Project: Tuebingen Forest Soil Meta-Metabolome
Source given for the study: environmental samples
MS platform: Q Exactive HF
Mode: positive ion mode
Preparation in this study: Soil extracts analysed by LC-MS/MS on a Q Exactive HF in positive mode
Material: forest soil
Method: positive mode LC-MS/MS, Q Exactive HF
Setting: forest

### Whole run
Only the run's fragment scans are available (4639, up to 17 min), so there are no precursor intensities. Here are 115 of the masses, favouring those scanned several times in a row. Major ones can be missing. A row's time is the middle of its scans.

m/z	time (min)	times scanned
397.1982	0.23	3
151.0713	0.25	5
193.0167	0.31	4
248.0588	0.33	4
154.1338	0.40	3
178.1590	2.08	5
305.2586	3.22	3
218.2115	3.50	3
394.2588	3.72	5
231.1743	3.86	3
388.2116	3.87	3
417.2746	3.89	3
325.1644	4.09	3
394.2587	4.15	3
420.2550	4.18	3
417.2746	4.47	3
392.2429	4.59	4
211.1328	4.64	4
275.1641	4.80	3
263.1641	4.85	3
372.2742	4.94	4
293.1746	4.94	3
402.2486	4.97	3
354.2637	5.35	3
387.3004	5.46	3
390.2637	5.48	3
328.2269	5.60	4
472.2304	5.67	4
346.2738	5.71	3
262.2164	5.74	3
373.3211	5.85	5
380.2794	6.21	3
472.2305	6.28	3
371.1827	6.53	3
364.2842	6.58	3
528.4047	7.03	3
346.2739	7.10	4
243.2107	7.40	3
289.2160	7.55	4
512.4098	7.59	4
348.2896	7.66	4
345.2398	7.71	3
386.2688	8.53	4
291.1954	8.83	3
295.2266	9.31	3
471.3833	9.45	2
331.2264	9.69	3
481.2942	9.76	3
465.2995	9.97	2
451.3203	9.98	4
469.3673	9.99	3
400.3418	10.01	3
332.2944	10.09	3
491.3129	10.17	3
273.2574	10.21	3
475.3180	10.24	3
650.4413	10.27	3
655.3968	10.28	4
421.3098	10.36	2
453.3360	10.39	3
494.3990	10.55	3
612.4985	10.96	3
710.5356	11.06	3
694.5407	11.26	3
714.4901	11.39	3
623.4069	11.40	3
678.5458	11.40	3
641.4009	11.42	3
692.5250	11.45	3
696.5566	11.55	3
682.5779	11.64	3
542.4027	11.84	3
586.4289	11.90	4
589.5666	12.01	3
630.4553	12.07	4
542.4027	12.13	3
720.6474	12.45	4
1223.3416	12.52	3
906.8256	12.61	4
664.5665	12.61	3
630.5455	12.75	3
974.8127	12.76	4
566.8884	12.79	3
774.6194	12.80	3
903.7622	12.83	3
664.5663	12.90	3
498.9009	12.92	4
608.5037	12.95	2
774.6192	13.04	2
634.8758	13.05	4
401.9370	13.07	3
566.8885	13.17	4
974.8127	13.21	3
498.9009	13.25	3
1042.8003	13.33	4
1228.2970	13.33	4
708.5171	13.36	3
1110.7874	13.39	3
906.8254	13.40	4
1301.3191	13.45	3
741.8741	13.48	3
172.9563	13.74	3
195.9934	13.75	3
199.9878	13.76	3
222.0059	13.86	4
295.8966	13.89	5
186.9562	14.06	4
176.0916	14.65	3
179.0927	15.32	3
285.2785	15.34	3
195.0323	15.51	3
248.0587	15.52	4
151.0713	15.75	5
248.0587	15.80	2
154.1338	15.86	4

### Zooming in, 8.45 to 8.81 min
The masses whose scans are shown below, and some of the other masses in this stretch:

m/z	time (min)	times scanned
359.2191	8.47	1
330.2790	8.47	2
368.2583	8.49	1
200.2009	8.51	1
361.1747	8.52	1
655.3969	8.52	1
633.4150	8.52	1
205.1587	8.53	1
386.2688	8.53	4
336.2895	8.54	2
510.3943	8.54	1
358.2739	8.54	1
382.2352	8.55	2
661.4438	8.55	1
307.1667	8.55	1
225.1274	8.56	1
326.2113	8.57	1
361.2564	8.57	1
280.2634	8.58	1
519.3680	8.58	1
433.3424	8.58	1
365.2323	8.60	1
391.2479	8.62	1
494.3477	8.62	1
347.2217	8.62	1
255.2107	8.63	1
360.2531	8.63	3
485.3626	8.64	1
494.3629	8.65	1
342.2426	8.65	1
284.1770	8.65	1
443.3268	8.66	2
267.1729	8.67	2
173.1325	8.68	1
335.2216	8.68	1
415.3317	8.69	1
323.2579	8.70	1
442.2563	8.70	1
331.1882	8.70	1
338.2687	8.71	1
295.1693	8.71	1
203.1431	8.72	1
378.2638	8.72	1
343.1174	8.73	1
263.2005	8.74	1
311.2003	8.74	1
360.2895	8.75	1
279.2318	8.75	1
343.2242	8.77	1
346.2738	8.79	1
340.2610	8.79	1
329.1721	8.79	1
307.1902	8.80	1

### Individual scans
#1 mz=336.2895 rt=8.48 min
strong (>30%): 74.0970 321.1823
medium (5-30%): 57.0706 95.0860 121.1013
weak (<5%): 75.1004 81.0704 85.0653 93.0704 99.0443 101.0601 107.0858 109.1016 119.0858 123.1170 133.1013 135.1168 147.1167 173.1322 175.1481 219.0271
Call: Composition C21H38NO2+; not identified further. Confidence 1.00.

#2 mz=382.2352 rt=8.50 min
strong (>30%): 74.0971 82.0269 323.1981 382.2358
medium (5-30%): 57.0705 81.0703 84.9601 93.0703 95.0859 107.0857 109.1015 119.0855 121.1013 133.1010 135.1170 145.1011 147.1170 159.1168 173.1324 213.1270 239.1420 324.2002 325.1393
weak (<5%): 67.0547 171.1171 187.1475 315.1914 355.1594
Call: C22H33NNaO3+; most likely C22H33NO3 as [M+Na]+. No structure assigned. This scan alone may not settle the call. Confidence 0.81.
Structure candidates for C22H33NO3 [M+Na]+, most likely first: CC(=O)NC1CCC2(C)C(=CCC3C2CCC2(C)C(C(=O)O)CCC32)C1 0.26 | CC1(C(=O)O)CCCC2(C)C3CC4C#CC3(CCC12)CC4C[N+](C)(C)[O-] 0.07 | none of these 0.67

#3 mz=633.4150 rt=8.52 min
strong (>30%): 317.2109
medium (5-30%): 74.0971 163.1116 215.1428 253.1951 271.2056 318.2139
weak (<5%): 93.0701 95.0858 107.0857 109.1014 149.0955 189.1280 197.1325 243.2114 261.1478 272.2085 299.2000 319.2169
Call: Composition C40H57O6+; not identified further. Confidence 0.98. Likely class: Prenol lipids.

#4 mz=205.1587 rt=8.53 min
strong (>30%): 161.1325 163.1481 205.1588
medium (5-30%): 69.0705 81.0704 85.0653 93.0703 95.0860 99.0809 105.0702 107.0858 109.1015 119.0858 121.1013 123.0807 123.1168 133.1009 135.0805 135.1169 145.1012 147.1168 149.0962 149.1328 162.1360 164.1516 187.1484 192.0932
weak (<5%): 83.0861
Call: Composition C14H21O+; not identified further. Confidence 1.00.

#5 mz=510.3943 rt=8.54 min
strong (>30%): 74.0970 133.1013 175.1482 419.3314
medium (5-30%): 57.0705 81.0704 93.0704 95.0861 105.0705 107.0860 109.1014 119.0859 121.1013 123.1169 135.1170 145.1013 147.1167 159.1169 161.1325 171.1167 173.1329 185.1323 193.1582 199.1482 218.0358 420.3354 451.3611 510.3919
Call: Precursor loses C3H9NO2 to 419.3314. Ion formula probably C33H52NO3+. Another ion of the same compound would help confirm this. Confidence 0.82.

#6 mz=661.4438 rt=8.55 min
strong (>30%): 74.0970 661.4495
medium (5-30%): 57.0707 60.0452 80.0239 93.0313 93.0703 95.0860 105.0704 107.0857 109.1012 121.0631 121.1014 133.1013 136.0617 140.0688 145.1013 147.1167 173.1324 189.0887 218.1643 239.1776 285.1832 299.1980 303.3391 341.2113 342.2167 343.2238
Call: Small ions: 136.0617 C5H6N5+, 109.1012 C8H13+, 107.0857 C8H11+, 95.0860 C7H11+, 74.0970 C4H12N+. No confident formula. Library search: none.

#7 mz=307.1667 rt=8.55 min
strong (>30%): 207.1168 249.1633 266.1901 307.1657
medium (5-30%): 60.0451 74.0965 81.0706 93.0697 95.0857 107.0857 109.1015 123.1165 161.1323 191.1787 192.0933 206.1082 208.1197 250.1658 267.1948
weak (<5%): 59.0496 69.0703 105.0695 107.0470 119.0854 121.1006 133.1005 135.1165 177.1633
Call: Composition C19H24NaO2+; not identified further. Another ion of the same compound would help confirm this. Confidence 0.94.

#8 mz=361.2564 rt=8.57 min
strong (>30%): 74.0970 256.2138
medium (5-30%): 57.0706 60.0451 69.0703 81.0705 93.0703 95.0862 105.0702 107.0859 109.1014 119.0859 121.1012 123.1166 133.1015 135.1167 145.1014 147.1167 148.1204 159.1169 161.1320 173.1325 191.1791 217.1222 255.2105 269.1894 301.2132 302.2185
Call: C22H34NO3+; most likely C22H33NO3 as [M+H]+. No structure assigned. Confidence 0.91. Likely class: Prenol lipids. The selected precursor is its M+1 isotope peak.

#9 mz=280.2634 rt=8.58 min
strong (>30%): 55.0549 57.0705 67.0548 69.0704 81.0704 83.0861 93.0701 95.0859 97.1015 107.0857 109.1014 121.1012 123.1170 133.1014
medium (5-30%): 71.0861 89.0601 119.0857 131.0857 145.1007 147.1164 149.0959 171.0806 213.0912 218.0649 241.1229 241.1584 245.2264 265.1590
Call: Precursor loses H2O + NH3 to 245.2264. Tentatively the lipid FA 18:2 amide (C18H33NO, [M+H]+). Confidence 0.63.

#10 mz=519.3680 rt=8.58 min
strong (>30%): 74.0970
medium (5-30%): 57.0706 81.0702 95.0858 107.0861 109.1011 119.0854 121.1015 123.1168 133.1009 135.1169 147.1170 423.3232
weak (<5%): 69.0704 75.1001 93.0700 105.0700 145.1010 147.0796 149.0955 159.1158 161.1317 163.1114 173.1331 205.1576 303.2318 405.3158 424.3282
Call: Composition C31H51O6+; not identified further. This scan alone may not settle the call. Much of the strong signal is not assigned to this ion.

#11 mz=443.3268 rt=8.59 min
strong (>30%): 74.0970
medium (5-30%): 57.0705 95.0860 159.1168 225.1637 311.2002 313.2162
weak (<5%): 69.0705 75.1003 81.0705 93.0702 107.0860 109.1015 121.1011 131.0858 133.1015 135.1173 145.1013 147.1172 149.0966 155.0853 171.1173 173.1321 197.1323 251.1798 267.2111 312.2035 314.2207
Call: Small ions: 95.0860 C7H11+, 74.0970 C4H12N+. Formula candidates: C27H43N2O3+ 0.70. If right, neutral C27H42N2O3, [M+H]+. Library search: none.

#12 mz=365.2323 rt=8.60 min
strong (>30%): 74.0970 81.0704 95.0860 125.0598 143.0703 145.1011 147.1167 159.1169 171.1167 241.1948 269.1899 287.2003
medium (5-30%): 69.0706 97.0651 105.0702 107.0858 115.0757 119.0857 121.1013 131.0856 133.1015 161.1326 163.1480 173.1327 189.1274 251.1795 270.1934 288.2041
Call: Composition C21H33O5+; not identified further. Confidence 1.00.

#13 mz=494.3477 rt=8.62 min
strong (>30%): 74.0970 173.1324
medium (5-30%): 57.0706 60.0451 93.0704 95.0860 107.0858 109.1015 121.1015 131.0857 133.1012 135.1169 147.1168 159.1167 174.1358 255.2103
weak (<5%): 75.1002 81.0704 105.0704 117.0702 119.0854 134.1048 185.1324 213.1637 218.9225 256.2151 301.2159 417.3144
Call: Ion formula probably C28H48NO6+. Confidence 0.57.

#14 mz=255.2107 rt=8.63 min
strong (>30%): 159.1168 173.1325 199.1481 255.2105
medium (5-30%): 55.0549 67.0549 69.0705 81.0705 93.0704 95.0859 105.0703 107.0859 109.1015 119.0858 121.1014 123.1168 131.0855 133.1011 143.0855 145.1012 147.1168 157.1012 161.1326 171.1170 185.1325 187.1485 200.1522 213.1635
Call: Composition C19H27+; not identified further. Confidence 1.00.

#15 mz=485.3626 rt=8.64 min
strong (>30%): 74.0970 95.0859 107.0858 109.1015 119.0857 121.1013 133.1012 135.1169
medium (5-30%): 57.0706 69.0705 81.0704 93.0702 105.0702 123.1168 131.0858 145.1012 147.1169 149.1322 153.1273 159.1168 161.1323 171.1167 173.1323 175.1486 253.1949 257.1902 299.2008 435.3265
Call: Composition C31H49O4+; not identified further. Confidence 1.00.

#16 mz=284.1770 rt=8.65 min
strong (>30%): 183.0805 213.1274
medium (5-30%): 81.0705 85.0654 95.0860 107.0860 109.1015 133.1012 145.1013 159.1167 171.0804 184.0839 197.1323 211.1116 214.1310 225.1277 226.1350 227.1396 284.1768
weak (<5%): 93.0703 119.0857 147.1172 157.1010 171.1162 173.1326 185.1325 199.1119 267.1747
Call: Small ions: 171.0804 C12H11O+, 109.1015 C8H13+, 107.0860 C8H11+, 95.0860 C7H11+, 85.0654 C5H9O+. No confident formula. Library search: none.

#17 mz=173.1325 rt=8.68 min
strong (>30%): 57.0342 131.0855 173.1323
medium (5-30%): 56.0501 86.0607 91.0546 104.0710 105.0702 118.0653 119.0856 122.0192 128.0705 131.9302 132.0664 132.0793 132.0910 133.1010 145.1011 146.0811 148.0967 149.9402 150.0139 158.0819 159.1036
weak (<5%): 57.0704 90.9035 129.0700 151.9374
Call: Composition C13H17+; not identified further.

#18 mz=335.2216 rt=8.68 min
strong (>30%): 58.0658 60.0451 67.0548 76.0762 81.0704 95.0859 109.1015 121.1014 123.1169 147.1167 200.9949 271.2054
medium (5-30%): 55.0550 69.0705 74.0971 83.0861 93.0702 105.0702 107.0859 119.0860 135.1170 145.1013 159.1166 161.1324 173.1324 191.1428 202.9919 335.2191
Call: Precursor loses CH2O2 + H2O to 271.2054. C20H31O4+; most likely C20H30O4 as [M+H]+. No structure assigned. Confidence 0.91.

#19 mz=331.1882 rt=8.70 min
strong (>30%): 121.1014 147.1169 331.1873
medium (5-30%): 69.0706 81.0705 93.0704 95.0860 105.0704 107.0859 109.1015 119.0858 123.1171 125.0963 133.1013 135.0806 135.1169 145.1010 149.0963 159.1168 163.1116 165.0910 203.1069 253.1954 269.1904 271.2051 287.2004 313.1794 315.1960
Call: Precursor loses H2O to 313.1794. Small ions: 149.0963 C10H13O+, 119.0858 C9H11+, 109.1015 C8H13+, 107.0859 C8H11+, 95.0860 C7H11+. No confident formula. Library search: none.

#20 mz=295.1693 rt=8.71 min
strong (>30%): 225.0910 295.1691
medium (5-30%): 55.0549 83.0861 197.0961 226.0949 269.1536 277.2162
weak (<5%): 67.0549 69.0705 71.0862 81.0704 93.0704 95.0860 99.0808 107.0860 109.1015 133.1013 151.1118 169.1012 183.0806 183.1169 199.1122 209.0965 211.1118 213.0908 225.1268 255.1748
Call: Composition C20H23O2+; not identified further. Confidence 0.99.

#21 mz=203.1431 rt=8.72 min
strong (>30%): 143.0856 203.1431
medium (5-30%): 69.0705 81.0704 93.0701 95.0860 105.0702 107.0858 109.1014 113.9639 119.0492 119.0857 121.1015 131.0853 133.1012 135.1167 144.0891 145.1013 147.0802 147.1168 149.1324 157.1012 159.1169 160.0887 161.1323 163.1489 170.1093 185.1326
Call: Composition C14H19O+; not identified further. Confidence 1.00.
Structure candidates for C14H18O [M+H]+, most likely first: 10-nor-calamenen-10-one, Cc1ccc2c(c1)C(C(C)C)CCC2=O 0.10 | none of these 0.90

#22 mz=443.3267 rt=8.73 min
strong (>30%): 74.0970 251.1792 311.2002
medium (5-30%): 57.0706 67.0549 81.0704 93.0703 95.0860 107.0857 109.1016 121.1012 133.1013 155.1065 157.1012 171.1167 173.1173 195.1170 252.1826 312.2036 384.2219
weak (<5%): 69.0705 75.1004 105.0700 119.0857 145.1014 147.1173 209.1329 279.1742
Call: Small ions: 157.1012 C12H13+, 109.1016 C8H13+, 95.0860 C7H11+, 81.0704 C6H9+, 74.0970 C4H12N+. Formula candidates: C27H43N2O3+ 0.70. If right, neutral C27H42N2O3, [M+H]+. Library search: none.

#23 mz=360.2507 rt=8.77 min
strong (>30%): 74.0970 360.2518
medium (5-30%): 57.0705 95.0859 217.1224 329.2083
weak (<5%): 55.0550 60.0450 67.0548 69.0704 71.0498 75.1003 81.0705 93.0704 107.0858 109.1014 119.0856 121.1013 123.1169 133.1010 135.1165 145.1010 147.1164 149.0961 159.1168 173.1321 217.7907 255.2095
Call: Precursor loses CH5N to 329.2083. Ion formula probably C20H35NNaO3+. Another ion of the same compound would help confirm this. Confidence 0.90.

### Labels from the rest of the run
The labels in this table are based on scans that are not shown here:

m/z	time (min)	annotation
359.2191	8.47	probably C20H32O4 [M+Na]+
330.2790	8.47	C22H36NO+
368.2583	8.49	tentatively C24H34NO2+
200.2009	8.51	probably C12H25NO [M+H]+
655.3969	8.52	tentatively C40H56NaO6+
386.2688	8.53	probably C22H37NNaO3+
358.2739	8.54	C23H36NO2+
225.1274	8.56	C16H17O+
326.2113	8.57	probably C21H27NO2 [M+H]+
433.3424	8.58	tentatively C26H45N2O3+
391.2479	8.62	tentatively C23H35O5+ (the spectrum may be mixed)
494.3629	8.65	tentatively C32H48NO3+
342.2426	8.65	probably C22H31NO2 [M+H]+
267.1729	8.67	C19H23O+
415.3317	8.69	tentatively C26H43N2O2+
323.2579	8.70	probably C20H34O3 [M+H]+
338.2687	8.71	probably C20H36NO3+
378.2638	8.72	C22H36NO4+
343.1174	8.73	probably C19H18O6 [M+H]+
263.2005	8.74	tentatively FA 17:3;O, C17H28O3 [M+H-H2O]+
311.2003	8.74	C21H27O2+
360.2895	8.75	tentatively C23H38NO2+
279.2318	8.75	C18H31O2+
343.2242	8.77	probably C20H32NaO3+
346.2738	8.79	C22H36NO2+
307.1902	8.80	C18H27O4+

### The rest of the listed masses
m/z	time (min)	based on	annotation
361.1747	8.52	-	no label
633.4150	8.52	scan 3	C40H57O6+
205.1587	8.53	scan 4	C14H21O+
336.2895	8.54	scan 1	C21H38NO2+
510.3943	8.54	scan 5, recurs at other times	tentatively C33H52NO3+ (perhaps background, or a peak's tail)
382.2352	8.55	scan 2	probably C22H33NO3 [M+Na]+
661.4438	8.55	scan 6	no label
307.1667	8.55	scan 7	probably C19H24NaO2+
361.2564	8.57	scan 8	perhaps an isotope peak of C22H34NO3+
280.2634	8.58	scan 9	tentatively FA 18:2 amide, C18H33NO [M+H]+
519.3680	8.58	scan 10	probably C31H51O6+ (the spectrum may be mixed)
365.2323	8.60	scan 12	C21H33O5+
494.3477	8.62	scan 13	tentatively C28H48NO6+
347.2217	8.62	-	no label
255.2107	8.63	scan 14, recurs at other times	C19H27+ (perhaps background, or a peak's tail)
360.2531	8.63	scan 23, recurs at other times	tentatively C20H35NNaO3+ (perhaps background, or a peak's tail)
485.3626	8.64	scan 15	C31H49O4+
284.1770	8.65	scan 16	no label
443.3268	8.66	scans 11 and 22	no label
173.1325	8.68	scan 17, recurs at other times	probably C13H17+ (perhaps background, or a peak's tail)
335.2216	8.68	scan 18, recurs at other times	probably C20H30O4 [M+H]+ (perhaps background, or a peak's tail)
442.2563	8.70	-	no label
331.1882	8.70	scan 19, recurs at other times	no label (perhaps background, or a peak's tail)
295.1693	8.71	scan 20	C20H23O2+
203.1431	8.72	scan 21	C14H19O+
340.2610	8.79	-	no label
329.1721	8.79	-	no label